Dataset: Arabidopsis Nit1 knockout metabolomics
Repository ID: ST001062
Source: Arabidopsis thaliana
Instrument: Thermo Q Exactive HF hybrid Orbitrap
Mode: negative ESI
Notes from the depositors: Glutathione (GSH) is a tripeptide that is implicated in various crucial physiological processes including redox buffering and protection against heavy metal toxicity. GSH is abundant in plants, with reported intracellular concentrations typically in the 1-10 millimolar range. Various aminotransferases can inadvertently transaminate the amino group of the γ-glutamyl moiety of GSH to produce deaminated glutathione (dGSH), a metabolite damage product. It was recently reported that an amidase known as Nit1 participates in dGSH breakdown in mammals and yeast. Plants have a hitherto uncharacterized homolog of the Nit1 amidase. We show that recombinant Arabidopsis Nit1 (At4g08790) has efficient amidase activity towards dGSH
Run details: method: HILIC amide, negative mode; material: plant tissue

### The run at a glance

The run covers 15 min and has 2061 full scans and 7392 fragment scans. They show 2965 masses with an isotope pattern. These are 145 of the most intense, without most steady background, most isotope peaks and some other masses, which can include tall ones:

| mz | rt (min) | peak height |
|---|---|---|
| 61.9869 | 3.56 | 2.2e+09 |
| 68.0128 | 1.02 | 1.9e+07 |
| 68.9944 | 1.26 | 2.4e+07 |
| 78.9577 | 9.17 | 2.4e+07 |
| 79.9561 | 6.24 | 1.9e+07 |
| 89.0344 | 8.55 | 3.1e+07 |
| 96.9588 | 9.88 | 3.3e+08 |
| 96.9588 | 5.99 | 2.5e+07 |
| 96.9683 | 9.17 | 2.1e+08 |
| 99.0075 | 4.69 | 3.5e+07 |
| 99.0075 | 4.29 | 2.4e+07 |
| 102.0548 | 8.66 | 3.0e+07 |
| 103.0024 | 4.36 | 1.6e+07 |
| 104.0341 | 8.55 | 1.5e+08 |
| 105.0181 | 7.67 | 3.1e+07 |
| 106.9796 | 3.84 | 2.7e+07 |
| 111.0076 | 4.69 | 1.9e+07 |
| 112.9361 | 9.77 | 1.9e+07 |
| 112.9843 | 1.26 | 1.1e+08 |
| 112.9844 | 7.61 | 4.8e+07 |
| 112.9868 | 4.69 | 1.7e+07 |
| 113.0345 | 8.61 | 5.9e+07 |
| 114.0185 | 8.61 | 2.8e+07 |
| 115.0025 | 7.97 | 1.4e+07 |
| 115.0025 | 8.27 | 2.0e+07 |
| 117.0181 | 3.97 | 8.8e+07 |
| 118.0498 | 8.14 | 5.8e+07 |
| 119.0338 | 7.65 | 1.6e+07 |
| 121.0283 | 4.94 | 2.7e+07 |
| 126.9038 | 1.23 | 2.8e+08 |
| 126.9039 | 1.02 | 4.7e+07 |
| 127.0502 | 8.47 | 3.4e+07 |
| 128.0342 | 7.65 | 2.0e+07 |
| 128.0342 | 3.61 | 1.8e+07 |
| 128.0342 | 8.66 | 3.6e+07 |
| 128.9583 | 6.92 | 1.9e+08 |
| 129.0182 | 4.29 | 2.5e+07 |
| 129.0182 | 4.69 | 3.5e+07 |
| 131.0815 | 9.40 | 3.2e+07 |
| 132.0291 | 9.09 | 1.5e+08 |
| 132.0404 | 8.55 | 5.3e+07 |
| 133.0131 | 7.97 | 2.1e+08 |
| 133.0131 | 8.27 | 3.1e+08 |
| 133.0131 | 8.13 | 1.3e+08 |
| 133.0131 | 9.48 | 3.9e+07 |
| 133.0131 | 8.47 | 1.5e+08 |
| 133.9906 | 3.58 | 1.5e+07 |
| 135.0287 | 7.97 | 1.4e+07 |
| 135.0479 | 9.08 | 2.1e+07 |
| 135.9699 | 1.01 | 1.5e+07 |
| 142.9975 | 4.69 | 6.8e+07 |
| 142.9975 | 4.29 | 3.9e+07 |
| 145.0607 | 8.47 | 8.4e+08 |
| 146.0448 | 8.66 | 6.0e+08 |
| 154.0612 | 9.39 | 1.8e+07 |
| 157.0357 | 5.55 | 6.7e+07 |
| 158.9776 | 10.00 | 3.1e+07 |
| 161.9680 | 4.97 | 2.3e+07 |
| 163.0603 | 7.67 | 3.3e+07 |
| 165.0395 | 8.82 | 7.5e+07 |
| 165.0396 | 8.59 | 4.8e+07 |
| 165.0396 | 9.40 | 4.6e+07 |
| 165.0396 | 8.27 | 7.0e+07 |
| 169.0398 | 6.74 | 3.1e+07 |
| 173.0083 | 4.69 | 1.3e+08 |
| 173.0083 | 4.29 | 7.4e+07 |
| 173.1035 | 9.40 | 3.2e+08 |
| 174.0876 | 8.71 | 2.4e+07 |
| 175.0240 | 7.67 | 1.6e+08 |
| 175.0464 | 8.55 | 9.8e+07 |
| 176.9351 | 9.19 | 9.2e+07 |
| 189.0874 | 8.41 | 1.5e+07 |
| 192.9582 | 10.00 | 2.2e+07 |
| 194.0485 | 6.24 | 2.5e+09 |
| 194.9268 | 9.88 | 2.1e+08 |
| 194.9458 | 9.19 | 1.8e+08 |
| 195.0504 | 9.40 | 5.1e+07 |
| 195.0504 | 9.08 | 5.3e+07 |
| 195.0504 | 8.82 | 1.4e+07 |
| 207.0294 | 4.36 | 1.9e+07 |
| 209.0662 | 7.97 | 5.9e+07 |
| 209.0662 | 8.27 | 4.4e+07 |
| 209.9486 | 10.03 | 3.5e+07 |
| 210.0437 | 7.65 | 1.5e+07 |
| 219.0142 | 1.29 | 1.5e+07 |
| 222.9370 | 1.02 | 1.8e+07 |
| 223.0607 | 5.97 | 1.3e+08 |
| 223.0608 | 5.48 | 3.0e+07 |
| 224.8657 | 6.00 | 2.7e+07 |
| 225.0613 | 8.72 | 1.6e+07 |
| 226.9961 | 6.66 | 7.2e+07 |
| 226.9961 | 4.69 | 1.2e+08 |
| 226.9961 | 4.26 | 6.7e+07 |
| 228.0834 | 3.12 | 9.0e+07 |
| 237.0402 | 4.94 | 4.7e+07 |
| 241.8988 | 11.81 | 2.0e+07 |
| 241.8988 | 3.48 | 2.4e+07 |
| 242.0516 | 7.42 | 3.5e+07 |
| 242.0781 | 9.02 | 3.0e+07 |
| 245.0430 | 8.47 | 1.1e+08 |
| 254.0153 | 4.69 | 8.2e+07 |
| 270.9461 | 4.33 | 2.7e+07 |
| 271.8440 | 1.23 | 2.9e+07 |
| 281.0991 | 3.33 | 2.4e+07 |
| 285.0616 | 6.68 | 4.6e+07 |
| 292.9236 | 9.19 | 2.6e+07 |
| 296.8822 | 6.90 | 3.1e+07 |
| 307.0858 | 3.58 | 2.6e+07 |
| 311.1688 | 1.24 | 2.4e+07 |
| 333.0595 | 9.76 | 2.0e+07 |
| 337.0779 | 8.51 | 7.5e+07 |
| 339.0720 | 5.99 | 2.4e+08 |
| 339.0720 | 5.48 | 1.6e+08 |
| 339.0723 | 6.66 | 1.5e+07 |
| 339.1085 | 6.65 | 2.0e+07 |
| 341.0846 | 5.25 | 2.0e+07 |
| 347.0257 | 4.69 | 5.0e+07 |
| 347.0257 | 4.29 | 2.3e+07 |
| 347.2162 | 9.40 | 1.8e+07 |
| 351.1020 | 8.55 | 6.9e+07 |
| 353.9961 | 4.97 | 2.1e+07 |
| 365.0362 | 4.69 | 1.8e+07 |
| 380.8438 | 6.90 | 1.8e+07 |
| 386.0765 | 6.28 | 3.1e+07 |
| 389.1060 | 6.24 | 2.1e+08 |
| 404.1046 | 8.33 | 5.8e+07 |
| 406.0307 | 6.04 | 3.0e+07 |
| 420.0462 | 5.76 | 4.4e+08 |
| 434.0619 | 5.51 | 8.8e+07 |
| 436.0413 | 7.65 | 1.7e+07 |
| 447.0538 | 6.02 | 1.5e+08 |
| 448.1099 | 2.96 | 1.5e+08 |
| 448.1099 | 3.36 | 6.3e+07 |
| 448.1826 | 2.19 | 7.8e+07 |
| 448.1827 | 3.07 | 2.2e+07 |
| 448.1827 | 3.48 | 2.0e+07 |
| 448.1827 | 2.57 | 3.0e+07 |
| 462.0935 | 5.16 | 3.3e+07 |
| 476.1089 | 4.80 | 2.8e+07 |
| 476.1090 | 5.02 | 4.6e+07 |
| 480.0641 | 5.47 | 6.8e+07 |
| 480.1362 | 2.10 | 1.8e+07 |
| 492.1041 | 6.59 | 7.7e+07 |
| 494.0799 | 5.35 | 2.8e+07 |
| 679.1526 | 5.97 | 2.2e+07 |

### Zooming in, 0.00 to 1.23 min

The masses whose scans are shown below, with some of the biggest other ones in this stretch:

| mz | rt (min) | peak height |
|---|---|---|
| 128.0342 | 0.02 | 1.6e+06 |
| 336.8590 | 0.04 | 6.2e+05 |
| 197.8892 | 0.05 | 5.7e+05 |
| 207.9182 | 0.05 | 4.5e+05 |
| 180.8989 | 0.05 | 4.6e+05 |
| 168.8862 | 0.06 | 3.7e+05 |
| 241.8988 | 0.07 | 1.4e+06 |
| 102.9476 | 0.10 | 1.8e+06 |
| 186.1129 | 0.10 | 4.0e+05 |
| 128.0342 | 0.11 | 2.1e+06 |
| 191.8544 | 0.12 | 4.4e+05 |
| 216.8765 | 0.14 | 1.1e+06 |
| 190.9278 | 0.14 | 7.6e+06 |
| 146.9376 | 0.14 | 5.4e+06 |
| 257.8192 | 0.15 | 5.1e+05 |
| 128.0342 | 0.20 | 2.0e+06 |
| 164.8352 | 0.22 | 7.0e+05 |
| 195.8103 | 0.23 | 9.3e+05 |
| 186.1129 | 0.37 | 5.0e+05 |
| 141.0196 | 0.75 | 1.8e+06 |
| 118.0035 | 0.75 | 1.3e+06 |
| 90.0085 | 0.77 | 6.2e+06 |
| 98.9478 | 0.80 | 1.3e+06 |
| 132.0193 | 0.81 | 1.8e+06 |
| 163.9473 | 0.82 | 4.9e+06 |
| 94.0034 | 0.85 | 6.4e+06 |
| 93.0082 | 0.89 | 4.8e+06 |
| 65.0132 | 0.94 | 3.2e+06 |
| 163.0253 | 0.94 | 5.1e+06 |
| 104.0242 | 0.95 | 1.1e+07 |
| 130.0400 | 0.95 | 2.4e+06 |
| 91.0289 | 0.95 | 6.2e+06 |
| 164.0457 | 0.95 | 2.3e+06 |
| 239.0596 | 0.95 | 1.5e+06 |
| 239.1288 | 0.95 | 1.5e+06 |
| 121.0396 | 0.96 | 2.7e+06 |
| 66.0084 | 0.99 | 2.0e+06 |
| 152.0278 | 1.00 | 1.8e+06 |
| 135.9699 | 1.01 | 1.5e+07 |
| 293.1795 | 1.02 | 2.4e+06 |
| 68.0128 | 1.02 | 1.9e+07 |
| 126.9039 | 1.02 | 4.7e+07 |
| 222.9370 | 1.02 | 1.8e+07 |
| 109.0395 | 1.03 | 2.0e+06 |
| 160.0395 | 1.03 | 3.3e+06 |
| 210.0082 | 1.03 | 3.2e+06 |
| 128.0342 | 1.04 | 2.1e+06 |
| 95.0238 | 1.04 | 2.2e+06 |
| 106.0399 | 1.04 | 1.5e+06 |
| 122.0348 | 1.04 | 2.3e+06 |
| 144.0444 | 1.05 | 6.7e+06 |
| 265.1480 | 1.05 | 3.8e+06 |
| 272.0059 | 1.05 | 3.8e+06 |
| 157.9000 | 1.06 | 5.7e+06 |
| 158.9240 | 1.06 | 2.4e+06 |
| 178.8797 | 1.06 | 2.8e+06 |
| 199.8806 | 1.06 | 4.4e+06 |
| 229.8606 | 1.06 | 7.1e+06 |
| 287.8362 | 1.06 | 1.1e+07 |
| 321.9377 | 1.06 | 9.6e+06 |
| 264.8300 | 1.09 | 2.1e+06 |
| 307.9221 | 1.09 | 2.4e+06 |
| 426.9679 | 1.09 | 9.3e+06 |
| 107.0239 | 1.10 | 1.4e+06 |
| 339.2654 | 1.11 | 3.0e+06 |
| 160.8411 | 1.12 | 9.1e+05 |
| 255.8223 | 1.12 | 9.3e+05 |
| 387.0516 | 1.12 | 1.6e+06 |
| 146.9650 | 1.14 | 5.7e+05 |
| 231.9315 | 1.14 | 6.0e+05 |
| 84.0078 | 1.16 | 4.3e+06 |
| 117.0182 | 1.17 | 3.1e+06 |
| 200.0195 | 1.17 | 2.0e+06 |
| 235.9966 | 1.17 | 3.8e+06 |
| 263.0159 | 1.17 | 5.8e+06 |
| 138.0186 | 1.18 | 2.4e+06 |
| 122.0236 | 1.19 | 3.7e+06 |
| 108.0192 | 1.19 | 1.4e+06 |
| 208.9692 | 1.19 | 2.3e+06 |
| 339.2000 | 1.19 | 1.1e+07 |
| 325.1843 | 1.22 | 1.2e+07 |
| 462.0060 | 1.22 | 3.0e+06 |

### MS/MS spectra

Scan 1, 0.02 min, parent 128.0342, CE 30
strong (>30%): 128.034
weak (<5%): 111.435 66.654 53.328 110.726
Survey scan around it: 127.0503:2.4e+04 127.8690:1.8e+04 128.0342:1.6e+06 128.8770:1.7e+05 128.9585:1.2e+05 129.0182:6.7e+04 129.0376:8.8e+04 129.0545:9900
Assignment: Ion formula probably C5H6NO3-. A better scan would help confirm this.

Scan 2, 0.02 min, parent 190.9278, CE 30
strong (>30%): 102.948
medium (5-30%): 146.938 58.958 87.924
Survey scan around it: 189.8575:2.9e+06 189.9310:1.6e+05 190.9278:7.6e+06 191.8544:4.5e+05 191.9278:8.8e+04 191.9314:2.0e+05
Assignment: Reads as inorganic or metal-containing ion. Confidence 0.80.

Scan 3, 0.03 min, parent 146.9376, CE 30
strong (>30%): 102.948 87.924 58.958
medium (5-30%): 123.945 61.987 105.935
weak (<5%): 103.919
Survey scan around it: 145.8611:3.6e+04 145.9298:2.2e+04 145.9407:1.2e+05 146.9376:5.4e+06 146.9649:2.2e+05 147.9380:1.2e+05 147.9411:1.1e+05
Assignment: Reads as inorganic or metal-containing ion. Confidence 0.80.

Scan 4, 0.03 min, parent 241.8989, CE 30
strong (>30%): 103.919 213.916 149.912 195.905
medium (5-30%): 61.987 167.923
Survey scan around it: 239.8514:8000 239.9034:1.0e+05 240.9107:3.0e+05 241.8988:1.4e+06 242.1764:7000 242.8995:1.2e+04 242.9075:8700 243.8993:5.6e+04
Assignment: Reads as inorganic or metal-containing ion. Confidence 0.80.

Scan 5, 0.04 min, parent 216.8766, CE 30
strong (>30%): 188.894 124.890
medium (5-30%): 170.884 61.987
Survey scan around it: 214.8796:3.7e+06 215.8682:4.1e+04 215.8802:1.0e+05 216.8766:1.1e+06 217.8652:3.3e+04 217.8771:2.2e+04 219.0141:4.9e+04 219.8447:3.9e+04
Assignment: Reads as inorganic or metal-containing ion. Confidence 0.80.

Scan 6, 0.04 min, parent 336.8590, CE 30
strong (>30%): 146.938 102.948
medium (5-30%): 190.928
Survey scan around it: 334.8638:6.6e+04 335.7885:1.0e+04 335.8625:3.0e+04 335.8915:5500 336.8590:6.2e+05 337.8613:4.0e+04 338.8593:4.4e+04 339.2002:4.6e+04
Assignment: Reads as inorganic or metal-containing ion. Confidence 0.80.

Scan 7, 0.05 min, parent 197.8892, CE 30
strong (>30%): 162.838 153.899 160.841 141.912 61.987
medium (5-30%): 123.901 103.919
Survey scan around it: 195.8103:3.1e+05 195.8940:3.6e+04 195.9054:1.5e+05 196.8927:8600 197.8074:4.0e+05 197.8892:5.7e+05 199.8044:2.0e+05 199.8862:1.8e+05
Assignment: Reads as inorganic or metal-containing ion. Confidence 0.80.

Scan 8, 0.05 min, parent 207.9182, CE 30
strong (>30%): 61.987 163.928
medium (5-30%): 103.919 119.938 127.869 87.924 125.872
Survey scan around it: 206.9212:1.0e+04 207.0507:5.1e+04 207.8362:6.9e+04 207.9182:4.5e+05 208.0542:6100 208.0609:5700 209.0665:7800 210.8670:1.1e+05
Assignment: Reads as inorganic or metal-containing ion. Confidence 0.80.

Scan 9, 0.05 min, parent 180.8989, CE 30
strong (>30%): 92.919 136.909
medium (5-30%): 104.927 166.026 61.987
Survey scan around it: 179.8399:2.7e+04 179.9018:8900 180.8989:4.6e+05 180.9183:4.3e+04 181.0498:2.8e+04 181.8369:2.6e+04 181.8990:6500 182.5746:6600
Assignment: Reads as inorganic or metal-containing ion. Confidence 0.80.

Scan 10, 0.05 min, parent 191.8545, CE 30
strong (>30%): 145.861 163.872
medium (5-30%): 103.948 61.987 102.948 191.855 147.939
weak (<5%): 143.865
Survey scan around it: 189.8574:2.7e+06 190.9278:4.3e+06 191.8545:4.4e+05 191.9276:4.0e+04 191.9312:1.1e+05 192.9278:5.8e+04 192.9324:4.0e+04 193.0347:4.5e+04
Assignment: Reads as inorganic or metal-containing ion. Confidence 0.80.

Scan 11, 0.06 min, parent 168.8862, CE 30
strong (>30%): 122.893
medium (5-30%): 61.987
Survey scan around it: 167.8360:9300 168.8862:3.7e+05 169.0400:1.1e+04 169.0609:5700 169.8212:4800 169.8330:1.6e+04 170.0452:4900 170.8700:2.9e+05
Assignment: Reads as inorganic or metal-containing ion. Confidence 0.80.

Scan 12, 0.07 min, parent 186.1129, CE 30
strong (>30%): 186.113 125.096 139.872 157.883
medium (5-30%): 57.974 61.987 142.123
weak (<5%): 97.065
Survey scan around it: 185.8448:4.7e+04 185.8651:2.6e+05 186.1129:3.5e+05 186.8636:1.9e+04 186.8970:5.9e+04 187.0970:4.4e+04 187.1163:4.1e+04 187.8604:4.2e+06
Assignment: Ion formula C9H16NO3-; adduct and structure open.

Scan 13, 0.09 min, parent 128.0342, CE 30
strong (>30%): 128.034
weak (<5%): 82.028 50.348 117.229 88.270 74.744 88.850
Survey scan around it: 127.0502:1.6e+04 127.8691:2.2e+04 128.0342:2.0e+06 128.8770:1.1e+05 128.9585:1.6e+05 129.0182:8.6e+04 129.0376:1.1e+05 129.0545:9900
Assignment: Ion formula probably C5H6NO3-. A better scan would help confirm this.

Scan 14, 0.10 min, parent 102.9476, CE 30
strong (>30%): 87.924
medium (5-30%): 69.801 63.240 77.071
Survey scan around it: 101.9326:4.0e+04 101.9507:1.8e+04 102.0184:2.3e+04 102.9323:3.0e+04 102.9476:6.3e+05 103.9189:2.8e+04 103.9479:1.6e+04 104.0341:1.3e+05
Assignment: Reads as inorganic or metal-containing ion. A better scan would help confirm this. Confidence 0.78.

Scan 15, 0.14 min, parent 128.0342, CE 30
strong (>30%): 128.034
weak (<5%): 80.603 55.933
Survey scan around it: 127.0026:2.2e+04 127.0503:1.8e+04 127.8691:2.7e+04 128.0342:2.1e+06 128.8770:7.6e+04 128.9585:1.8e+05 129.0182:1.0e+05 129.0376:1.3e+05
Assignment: Ion formula probably C5H6NO3-. A better scan would help confirm this.

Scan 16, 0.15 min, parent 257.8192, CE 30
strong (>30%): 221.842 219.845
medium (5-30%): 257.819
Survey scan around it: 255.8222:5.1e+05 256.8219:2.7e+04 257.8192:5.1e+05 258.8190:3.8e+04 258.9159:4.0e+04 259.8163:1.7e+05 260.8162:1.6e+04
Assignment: Reads as inorganic or metal-containing ion. A better scan would help confirm this. Confidence 0.78.

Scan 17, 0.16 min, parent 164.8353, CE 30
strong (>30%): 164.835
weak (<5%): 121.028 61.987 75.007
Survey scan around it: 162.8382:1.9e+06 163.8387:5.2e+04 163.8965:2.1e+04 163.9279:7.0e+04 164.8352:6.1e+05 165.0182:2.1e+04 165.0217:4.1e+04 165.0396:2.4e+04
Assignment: Reads as inorganic or metal-containing ion. A better scan would help confirm this. Confidence 0.78.

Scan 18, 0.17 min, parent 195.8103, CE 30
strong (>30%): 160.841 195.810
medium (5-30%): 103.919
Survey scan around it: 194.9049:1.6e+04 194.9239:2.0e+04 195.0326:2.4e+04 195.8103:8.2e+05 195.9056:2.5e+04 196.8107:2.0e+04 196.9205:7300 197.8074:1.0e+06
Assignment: Reads as inorganic or metal-containing ion. Confidence 0.80.

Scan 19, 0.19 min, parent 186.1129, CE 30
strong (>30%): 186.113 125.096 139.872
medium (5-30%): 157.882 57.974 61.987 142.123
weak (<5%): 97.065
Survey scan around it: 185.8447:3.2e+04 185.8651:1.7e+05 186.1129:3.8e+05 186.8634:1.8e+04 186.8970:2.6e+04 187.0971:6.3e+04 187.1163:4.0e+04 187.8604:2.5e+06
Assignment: Ion formula C9H16NO3-; adduct and structure open. Confidence 1.00.
Peak assignments:
m/z 186.113 precursor
m/z 142.123 C8H16NO-
m/z 125.096 C8H13O-
m/z 97.065 C6H9O-

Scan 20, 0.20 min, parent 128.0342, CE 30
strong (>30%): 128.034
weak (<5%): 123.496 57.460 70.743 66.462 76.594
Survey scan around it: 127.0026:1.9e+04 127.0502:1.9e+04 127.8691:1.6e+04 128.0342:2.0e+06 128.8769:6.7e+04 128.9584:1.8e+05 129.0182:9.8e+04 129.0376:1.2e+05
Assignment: Ion formula probably C5H6NO3-. A better scan would help confirm this.

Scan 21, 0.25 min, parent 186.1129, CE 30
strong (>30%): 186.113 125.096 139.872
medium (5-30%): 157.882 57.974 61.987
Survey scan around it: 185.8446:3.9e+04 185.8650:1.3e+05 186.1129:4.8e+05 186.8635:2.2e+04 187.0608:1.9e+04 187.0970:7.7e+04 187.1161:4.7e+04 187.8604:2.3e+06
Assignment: Ion formula C9H16NO3-; adduct and structure open. Confidence 1.00.
Peak assignments:
m/z 186.113 precursor
m/z 125.096 C8H13O-

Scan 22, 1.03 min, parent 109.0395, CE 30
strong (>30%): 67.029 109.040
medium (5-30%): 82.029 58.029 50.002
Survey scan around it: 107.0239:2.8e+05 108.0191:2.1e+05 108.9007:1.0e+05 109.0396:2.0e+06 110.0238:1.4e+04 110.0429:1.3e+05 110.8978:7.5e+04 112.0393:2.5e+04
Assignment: Likely formula C5H6N2O ([M-H]-, ion C5H5N2O-). Confidence 0.99.
Peak assignments:
m/z 109.040 precursor
m/z 82.029 C4H4NO-
m/z 67.029 C3H3N2-
m/z 50.002 C3N-
Candidates for C5H6N2O [M-H]-, with the chance of each:
N-[(Z)-2-cyanoethenyl]acetamide, CC(=O)NC=CC#N, p=50%
N-(1-cyanoethenyl)acetamide, C=C(C#N)NC(C)=O, p=12%
1-Acetylimidazole, CC(=O)n1ccnc1, p=4%
none of these, p=34%

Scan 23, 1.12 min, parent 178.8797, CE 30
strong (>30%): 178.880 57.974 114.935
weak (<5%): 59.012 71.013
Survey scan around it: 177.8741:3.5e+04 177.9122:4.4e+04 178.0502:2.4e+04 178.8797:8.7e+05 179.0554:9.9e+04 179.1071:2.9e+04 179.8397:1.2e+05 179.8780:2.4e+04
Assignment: Reads as inorganic or metal-containing ion. Confidence 0.80.

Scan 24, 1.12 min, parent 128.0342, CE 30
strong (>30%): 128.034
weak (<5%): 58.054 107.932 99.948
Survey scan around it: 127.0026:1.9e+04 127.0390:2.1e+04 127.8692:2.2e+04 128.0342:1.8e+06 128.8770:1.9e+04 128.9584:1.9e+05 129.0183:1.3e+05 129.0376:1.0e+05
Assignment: Ion formula C5H6NO3-; adduct and structure open. A better scan would help confirm this.

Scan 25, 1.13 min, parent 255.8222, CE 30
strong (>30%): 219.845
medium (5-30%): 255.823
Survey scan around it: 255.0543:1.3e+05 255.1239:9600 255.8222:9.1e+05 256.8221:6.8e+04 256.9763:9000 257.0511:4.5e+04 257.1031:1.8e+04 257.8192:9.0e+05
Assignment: Reads as inorganic or metal-containing ion. A better scan would help confirm this. Confidence 0.78.

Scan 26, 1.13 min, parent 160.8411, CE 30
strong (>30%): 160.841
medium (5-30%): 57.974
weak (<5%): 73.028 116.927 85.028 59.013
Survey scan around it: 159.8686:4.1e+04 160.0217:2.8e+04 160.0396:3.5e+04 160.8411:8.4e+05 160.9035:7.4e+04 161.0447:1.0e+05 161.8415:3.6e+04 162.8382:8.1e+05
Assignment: Reads as inorganic or metal-containing ion. A better scan would help confirm this. Confidence 0.78.

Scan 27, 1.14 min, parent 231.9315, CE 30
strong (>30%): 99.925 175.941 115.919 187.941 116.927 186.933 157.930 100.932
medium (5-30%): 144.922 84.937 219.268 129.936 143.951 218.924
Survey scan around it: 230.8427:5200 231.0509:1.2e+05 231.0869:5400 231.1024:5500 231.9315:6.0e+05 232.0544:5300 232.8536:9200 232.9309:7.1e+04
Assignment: Reads as inorganic or metal-containing ion. Confidence 0.80.

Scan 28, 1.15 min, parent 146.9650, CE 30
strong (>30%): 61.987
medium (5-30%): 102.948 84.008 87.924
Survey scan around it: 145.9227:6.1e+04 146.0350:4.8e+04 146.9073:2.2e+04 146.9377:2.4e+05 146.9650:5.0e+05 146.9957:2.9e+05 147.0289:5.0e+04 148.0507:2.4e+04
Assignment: Reads as inorganic or metal-containing ion. A better scan would help confirm this. Confidence 0.78. The spectrum may be mixed.

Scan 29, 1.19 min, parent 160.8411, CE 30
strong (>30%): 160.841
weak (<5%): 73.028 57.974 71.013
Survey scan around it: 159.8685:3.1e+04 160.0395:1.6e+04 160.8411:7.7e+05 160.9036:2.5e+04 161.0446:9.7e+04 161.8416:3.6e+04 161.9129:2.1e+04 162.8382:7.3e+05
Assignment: Reads as inorganic or metal-containing ion. A better scan would help confirm this. Confidence 0.78.

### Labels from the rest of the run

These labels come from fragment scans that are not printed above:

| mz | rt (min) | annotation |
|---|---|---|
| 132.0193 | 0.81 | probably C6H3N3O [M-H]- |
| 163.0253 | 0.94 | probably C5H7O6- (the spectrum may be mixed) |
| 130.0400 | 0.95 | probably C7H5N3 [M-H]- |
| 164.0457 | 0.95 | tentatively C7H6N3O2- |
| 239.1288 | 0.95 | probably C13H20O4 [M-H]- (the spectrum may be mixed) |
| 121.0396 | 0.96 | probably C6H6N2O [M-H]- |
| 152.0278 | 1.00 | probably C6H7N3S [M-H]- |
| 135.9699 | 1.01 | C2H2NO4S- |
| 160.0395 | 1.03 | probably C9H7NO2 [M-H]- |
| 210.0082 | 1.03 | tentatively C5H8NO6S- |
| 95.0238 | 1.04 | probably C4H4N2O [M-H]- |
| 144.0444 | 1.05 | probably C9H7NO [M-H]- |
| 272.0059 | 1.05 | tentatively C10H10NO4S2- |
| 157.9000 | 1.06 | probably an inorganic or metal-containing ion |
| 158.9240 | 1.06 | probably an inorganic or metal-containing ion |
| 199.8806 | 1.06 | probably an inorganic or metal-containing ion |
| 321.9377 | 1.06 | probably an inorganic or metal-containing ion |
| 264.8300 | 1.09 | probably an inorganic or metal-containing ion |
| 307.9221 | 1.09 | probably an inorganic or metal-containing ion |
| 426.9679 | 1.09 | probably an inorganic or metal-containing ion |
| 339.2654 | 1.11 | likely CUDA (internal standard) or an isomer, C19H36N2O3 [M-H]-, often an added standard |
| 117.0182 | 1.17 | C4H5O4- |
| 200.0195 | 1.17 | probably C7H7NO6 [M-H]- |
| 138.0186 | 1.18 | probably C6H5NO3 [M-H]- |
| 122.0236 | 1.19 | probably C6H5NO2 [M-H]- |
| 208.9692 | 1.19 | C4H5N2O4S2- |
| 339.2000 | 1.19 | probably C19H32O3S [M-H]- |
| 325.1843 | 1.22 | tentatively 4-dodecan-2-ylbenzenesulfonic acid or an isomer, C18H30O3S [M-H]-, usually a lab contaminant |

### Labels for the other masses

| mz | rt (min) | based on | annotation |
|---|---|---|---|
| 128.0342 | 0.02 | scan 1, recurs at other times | tentatively C5H6NO3- (perhaps background, or a peak's tail) |
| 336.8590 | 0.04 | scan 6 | probably an inorganic or metal-containing ion |
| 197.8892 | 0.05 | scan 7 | probably an inorganic or metal-containing ion |
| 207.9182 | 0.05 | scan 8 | probably an inorganic or metal-containing ion |
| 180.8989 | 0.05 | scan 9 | probably an inorganic or metal-containing ion |
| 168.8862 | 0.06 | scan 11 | probably an inorganic or metal-containing ion |
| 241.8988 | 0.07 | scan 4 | probably an inorganic or metal-containing ion |
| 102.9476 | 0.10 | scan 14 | probably an inorganic or metal-containing ion |
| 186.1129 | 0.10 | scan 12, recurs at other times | probably C9H16NO3- (perhaps background, or a peak's tail) |
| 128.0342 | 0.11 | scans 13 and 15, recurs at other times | tentatively C5H6NO3- (perhaps background, or a peak's tail) |
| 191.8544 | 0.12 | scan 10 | probably an inorganic or metal-containing ion |
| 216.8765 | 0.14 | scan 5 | probably an inorganic or metal-containing ion |
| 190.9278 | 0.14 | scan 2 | probably an inorganic or metal-containing ion |
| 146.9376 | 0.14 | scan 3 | probably an inorganic or metal-containing ion |
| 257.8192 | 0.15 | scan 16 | probably an inorganic or metal-containing ion |
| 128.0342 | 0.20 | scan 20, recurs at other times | tentatively C5H6NO3- (perhaps background, or a peak's tail) |
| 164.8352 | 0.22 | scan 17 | probably an inorganic or metal-containing ion |
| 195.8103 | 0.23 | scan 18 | probably an inorganic or metal-containing ion |
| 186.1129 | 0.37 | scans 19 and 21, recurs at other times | C9H16NO3- (perhaps background, or a peak's tail) |
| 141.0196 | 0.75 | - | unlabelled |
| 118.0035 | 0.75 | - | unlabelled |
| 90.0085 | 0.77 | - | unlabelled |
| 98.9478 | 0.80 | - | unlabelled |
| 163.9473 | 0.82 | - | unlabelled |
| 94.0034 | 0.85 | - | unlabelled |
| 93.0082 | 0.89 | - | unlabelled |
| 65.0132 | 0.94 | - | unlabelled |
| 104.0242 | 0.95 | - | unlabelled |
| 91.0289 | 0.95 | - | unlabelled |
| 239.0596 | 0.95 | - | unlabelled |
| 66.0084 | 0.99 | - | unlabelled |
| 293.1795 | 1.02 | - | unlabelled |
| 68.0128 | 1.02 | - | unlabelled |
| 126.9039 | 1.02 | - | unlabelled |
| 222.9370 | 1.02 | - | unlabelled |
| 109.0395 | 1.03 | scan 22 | probably C5H6N2O [M-H]- |
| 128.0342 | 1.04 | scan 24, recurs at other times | probably C5H6NO3- (perhaps background, or a peak's tail) |
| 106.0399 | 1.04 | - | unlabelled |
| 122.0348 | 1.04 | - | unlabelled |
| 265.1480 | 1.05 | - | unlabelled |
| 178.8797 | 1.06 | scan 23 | probably an inorganic or metal-containing ion |
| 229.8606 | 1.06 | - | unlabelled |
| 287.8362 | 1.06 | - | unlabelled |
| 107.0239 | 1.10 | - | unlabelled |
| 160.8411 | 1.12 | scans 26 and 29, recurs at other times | probably an inorganic or metal-containing ion (perhaps background, or a peak's tail) |
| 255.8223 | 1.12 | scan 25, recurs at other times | probably an inorganic or metal-containing ion (perhaps background, or a peak's tail) |
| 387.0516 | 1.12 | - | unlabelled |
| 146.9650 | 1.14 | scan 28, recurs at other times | probably an inorganic or metal-containing ion (perhaps background, or a peak's tail) |
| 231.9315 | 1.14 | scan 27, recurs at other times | probably an inorganic or metal-containing ion (perhaps background, or a peak's tail) |
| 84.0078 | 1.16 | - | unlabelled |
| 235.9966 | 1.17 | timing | probably [M+Cl]- of the molecule that gives 200.0195 (C7H7NO6) |
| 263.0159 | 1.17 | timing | probably [M+NO3]- of the molecule that gives 200.0195 (C7H7NO6) |
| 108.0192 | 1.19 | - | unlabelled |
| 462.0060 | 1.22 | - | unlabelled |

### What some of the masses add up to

- At 1.17 min, 3 masses probably come from one molecule, C7H7NO6: 200.0195 [M-H]-, 235.9966 [M+Cl]- and 263.0159 [M+NO3]-.